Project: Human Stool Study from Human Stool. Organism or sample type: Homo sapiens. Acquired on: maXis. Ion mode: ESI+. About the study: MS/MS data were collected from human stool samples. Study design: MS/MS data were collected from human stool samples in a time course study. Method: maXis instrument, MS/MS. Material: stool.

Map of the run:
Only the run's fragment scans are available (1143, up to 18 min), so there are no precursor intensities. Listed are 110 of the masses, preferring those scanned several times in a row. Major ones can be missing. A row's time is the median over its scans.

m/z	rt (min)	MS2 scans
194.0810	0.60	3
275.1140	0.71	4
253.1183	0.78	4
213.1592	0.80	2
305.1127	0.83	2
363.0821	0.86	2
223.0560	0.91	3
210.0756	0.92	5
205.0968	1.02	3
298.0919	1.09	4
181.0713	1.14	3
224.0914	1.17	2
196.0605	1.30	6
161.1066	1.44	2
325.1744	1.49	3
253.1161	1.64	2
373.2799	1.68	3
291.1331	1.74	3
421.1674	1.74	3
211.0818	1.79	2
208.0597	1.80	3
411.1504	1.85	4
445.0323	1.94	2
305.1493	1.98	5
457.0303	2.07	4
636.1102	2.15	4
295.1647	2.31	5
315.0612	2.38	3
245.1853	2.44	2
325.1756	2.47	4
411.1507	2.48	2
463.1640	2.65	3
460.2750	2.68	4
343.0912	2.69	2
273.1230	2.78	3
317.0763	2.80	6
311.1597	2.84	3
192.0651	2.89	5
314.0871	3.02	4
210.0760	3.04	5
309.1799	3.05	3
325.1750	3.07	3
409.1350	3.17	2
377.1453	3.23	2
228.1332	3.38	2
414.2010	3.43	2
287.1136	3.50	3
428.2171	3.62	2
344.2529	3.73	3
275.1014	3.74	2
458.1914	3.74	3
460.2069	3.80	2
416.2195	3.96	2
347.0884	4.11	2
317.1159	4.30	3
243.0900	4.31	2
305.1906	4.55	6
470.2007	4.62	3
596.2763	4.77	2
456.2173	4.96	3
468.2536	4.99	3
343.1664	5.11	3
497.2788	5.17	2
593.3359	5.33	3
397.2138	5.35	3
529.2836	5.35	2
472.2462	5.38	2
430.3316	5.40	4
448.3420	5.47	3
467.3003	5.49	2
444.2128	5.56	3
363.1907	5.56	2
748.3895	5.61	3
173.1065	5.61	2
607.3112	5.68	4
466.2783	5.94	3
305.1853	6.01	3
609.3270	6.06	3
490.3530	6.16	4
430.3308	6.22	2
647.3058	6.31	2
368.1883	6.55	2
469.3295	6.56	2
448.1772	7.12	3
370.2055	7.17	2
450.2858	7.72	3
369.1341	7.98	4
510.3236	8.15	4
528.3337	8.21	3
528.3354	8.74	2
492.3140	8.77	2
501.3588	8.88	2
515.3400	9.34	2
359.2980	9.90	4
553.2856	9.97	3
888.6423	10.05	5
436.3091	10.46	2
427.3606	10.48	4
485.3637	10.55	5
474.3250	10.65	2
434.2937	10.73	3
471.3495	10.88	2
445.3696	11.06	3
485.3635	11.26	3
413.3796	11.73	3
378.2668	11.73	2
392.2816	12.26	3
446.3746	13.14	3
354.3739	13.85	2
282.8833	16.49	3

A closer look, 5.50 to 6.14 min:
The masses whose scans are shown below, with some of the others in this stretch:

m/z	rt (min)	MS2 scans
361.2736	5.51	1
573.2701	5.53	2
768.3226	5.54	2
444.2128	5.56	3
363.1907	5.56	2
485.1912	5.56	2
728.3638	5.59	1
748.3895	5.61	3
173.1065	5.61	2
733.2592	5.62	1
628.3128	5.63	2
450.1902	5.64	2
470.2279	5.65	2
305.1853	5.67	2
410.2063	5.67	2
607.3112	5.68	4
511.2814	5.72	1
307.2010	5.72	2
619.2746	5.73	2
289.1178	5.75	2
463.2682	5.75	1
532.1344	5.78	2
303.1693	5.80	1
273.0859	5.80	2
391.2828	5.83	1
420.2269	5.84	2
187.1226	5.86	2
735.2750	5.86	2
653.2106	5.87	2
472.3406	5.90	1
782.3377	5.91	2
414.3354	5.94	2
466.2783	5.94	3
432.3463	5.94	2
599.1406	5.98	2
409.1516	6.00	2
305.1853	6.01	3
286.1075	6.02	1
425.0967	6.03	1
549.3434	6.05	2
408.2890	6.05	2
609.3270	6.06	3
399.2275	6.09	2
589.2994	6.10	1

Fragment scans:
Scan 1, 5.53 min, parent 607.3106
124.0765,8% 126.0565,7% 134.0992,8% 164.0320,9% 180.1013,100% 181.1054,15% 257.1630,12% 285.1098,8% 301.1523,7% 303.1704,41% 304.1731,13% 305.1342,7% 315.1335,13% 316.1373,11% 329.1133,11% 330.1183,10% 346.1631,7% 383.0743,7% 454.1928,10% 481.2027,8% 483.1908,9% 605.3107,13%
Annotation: Likely formula C33H42N4O7 ([M+H]+, ion C33H43N4O7+). This scan alone may not settle the call. Confidence 0.80.
Peak assignments:
  483.1908 C24H27N4O7+
  454.1928 C24H28N3O6+
  316.1373 C14H22NO7+
  315.1335 C17H19N2O4+
  303.1704 C17H23N2O3+
  180.1013 C10H14NO2+
  126.0565 C6H8NO2+
  124.0765 C7H10NO+

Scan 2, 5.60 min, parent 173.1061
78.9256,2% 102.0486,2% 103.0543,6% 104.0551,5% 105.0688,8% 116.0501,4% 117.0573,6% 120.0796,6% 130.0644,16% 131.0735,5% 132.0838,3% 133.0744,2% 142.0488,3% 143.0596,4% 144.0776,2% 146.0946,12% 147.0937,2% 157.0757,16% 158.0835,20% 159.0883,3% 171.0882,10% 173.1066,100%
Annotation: Tentative composition C11H13N2+. Confidence 0.79.
Peak assignments:
  173.1066 precursor
  157.0757 C10H9N2+
  146.0946 C10H12N+
  143.0596 C9H7N2+
  133.0744 C8H9N2+
  130.0644 C9H8N+
  120.0796 C8H10N+
  116.0501 C8H6N+
  105.0688 C8H9+
  103.0543 C8H7+

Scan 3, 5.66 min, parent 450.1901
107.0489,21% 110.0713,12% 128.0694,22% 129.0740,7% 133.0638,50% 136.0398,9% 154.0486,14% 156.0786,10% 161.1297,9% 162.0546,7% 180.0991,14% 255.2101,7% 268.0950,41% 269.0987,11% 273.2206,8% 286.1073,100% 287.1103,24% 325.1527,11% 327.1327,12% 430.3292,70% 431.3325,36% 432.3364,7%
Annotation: Tentative composition C26H28NO6+. Confidence 0.76.
Peak assignments:
  286.1073 C16H16NO4+
  268.0950 C16H14NO3+
  162.0546 C9H8NO2+
  154.0486 C7H8NO3+
  136.0398 C7H6NO2+
  133.0638 C9H9O+
  128.0694 C6H10NO2+
  107.0489 C7H7O+

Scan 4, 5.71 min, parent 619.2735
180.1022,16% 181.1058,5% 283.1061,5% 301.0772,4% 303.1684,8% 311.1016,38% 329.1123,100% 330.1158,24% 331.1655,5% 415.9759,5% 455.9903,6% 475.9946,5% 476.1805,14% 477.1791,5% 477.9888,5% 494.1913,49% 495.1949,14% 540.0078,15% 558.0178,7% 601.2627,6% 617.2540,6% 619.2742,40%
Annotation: Likely formula C33H38N4O8 ([M+H]+, ion C33H39N4O8+). Confidence 0.92.
Peak assignments:
  619.2742 precursor
  601.2627 C33H37N4O7+
  180.1022 C10H14NO2+

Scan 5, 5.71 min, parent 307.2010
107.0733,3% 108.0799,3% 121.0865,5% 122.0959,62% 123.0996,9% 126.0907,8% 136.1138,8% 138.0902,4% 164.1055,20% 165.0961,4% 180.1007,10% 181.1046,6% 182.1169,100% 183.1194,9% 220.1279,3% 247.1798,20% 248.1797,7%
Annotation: Tentative composition C17H27N2O3+. Confidence 0.51.
Peak assignments:
  247.1798 C15H23N2O+
  182.1169 C10H16NO2+
  180.1007 C10H14NO2+
  164.1055 C10H14NO+
  136.1138 C9H14N+
  126.0907 C7H12NO+
  122.0959 C8H12N+
  121.0865 C5H13O3+

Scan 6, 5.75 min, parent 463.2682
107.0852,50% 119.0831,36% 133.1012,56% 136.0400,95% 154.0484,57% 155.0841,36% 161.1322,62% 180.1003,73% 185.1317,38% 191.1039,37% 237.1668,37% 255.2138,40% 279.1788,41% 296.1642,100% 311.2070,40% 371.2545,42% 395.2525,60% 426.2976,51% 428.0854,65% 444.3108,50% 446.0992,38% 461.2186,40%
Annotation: Tentative composition C26H39O7+. Confidence 0.59.
Peak assignments:
  371.2545 C24H35O3+
  311.2070 C14H31O7+
  279.1788 C13H27O6+
  237.1668 C11H25O5+
  185.1317 C14H17+
  161.1322 C12H17+
  155.0841 C12H11+
  133.1012 C10H13+
  107.0852 C8H11+

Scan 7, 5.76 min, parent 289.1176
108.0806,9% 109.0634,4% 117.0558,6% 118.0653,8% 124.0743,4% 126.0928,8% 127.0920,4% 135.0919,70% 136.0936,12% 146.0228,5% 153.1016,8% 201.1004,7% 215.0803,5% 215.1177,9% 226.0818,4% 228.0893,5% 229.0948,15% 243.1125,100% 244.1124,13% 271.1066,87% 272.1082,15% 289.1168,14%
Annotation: Likely formula C15H16N2O4 ([M+H]+, ion C15H17N2O4+). Confidence 0.99. Class: Organooxygen compounds.
Peak assignments:
  289.1168 precursor
  271.1066 C15H15N2O3+
  243.1125 C14H15N2O2+
  229.0948 C13H13N2O2+
  215.1177 C13H15N2O+
  215.0803 C12H11N2O2+
  201.1004 C12H13N2O+
  153.1016 C8H13N2O+
  135.0919 C8H11N2+
  126.0928 C7H12NO+
  124.0743 C7H10NO+
  118.0653 C8H8N+
  117.0558 C5H9O3+
  109.0634 C7H9O+
  108.0806 C7H10N+

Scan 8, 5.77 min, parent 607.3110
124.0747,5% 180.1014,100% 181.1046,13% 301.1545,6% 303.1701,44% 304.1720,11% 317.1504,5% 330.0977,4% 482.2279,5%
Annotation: Likely formula C33H42N4O7 ([M+H]+, ion C33H43N4O7+). Confidence 0.87.
Peak assignments:
  330.0977 C17H16NO6+
  303.1701 C17H23N2O3+
  301.1545 C17H21N2O3+
  180.1014 C10H14NO2+
  124.0747 C7H10NO+

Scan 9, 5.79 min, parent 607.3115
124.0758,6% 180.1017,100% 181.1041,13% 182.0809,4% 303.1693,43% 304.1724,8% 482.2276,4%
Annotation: Likely formula C33H42N4O7 ([M+H]+, ion C33H43N4O7+). Confidence 0.89.
Peak assignments:
  182.0809 C9H12NO3+
  180.1017 C10H14NO2+
  124.0758 C7H10NO+

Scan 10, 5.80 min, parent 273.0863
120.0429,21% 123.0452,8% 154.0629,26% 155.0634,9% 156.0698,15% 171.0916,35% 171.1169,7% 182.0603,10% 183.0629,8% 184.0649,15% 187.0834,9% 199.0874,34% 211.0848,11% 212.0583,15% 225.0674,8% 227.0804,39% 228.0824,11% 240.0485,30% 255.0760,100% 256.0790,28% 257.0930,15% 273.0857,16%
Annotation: Tentative composition C14H13N2O4+. This scan alone may not settle the call. Confidence 0.70.
Peak assignments:
  273.0857 precursor
  255.0760 C14H11N2O3+
  227.0804 C13H11N2O2+
  225.0674 C13H9N2O2+
  211.0848 C13H11N2O+
  199.0874 C12H11N2O+
  182.0603 C12H8NO+
  171.0916 C11H11N2+
  123.0452 C7H7O2+
  120.0429 C7H6NO+

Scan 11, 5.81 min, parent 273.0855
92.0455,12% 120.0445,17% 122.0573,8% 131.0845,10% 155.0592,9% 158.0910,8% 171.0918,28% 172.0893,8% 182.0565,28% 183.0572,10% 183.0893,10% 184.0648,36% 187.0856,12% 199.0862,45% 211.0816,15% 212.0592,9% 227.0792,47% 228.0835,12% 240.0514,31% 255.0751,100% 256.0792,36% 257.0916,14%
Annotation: Likely formula C14H12N2O4 ([M+H]+, ion C14H13N2O4+). Confidence 0.81.
Peak assignments:
  255.0751 C14H11N2O3+
  227.0792 C13H11N2O2+
  199.0862 C12H11N2O+
  187.0856 C11H11N2O+
  171.0918 C11H11N2+
  155.0592 C10H7N2+
  131.0845 C10H11+
  120.0445 C7H6NO+

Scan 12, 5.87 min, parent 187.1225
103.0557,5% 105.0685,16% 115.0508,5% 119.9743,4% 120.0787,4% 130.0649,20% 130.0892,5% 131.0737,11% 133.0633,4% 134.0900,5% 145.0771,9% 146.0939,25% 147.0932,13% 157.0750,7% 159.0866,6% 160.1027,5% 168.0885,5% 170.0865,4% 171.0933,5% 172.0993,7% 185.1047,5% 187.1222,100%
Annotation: Tentative composition C12H15N2+.

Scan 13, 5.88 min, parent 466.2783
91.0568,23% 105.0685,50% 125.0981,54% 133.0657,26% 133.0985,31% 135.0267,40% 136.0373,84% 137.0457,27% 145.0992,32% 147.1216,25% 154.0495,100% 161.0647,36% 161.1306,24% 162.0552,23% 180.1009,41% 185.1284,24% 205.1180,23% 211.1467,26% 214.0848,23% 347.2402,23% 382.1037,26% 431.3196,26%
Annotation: Tentative composition C25H40NO7+. This scan alone may not settle the call. Confidence 0.71.
Peak assignments:
  347.2402 C18H35O6+
  214.0848 C13H12NO2+
  211.1467 C16H19+
  180.1009 C10H14NO2+
  162.0552 C9H8NO2+
  161.1306 C12H17+
  154.0495 C7H8NO3+
  145.0992 C11H13+
  137.0457 C4H9O5+
  133.0657 C9H9O+
  105.0685 C8H9+

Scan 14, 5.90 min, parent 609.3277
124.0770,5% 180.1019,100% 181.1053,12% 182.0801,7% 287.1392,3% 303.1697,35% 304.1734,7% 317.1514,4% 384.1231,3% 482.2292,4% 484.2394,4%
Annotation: Likely formula C33H44N4O7 ([M+H]+, ion C33H45N4O7+). Confidence 0.85. Class: Tetrapyrroles and derivatives.
Peak assignments:
  484.2394 C26H34N3O6+
  182.0801 C9H12NO3+
  180.1019 C10H14NO2+
  124.0770 C7H10NO+

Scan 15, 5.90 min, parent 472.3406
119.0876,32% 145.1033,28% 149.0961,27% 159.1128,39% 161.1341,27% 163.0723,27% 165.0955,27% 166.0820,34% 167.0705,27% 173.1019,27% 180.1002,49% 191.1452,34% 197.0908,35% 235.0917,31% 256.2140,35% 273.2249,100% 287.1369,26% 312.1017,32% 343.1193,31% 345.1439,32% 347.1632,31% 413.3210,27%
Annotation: Tentative composition C29H46NO4+. This scan alone may not settle the call. Some main peaks are unassigned, so the spectrum may be mixed.

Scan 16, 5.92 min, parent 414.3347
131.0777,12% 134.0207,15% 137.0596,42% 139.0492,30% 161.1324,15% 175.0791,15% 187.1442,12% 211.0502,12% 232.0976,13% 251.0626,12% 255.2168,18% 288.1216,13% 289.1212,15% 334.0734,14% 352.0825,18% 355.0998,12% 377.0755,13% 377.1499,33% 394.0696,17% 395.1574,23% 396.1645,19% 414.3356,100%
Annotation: Tentative composition C27H44NO2+. This scan alone may not settle the call. Some main peaks are unassigned, so the spectrum may be mixed.

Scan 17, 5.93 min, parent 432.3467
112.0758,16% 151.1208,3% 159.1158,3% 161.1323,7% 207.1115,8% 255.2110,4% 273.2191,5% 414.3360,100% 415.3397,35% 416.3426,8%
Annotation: [M+H]+ of C27H45NO3; a weak lead is CC1CNC2C(C)C3C(CC4C5CCC6CC(O)CCC6(C)C5CCC43C)OC2(O)C1 or something close to it. Confidence 0.51. Class: Steroids and steroid derivatives.
Possible structures for C27H45NO3 [M+H]+ (probability):
  CC1CNC2C(C)C3C(CC4C5CCC6CC(O)CCC6(C)C5CCC43C)OC2(O)C1: 35%
  CC1CNC2(CC1O)OC1CC3C4CCC5CC(O)CCC5(C)C4CCC3(C)C1C2C: 6%
  Peimine, CC1CCC2N(C1)CC1C3CC4C(CC(O)C5CC(O)CCC54C)C3CCC1C2(C)O: 3%
  other: 56%
Peak assignments:
  414.3360 C27H44NO2+
  273.2191 C19H29O+
  255.2110 C19H27+
  161.1323 C12H17+
  112.0758 C6H10NO+

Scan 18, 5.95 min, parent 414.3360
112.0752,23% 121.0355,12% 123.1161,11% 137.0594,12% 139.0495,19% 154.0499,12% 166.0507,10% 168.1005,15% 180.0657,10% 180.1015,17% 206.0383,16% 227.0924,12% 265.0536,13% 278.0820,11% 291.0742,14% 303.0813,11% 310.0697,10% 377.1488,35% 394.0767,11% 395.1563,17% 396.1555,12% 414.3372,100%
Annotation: Tentative composition C27H44NO2+. This scan alone may not settle the call. Some main peaks are unassigned, so the spectrum may be mixed.

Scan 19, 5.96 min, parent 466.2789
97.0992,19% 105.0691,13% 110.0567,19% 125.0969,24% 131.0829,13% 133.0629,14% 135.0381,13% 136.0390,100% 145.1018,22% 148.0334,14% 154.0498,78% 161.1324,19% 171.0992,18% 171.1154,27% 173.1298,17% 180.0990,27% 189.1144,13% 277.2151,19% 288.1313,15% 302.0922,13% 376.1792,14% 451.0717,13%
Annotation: Tentative composition C25H40NO7+. Confidence 0.57.
Peak assignments:
  277.2151 C18H29O2+
  171.1154 C13H15+
  161.1324 C12H17+
  154.0498 C7H8NO3+
  145.1018 C11H13+
  136.0390 C7H6NO2+
  133.0629 C9H9O+
  125.0969 C8H13O+
  105.0691 C8H9+
  97.0992 C7H13+

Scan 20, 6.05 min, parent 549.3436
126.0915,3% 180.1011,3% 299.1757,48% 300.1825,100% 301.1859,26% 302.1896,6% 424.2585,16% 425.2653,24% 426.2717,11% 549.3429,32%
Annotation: Likely formula C32H44N4O4 ([M+H]+, ion C32H45N4O4+). This scan alone may not settle the call. Confidence 0.79.
Peak assignments:
  549.3429 precursor
  425.2653 C27H37O4+

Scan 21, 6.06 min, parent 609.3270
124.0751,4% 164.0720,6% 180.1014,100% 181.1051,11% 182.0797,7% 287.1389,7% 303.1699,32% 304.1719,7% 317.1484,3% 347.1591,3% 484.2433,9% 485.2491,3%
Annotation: Likely formula C33H44N4O7 ([M+H]+, ion C33H45N4O7+). Confidence 0.85.
Peak assignments:
  303.1699 C17H23N2O3+
  287.1389 C16H19N2O3+
  180.1014 C10H14NO2+
  164.0720 C9H10NO2+
  124.0751 C7H10NO+

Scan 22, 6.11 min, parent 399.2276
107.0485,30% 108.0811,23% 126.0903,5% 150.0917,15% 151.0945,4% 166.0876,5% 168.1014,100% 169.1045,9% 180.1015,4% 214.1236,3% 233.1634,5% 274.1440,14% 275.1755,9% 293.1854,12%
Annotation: Likely formula C23H30N2O4 ([M+H]+, ion C23H31N2O4+). Confidence 0.84.
Peak assignments:
  293.1854 C16H25N2O3+
  275.1755 C16H23N2O2+
  274.1440 C16H20NO3+
  233.1634 C14H21N2O+
  168.1014 C9H14NO2+
  166.0876 C9H12NO2+
  150.0917 C9H12NO+
  126.0903 C7H12NO+
  108.0811 C7H10N+
  107.0485 C7H7O+

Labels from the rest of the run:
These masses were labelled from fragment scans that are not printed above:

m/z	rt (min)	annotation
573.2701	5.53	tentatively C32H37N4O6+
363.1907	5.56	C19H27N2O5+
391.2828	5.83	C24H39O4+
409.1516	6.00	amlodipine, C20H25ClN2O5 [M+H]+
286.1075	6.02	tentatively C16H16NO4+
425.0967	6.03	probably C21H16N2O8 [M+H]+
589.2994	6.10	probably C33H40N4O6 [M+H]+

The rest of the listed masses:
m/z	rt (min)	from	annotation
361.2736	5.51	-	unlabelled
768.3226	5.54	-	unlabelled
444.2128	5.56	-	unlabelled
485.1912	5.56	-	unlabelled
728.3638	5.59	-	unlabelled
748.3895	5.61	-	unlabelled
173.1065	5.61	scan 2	tentatively C11H13N2+
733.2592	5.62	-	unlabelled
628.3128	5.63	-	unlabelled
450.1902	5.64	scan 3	tentatively C26H28NO6+
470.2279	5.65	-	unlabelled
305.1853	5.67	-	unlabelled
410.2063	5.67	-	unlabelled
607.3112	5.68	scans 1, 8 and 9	probably C33H42N4O7 [M+H]+
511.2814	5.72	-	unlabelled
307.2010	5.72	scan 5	tentatively C17H27N2O3+
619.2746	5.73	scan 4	probably C33H38N4O8 [M+H]+
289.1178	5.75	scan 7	probably C15H16N2O4 [M+H]+
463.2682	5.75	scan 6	tentatively C26H39O7+
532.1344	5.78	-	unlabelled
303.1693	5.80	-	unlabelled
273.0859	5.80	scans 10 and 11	probably C14H12N2O4 [M+H]+
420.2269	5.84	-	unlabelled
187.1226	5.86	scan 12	tentatively C12H15N2+
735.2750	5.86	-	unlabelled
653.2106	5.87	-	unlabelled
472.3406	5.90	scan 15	tentatively C29H46NO4+ (the spectrum may be mixed)
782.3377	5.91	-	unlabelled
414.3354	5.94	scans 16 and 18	tentatively C27H44NO2+ (the spectrum may be mixed)
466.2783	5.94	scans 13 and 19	tentatively C25H40NO7+
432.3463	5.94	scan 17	tentatively CC1CNC2C(C)C3C(CC4C5CCC6CC(O)CCC6(C)C5CCC43C)OC2(O)C1 or an isomer, C27H45NO3 [M+H]+
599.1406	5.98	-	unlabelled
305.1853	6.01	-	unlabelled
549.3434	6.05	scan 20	probably C32H44N4O4 [M+H]+
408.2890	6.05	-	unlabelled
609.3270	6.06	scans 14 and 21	probably C33H44N4O7 [M+H]+
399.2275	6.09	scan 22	probably C23H30N2O4 [M+H]+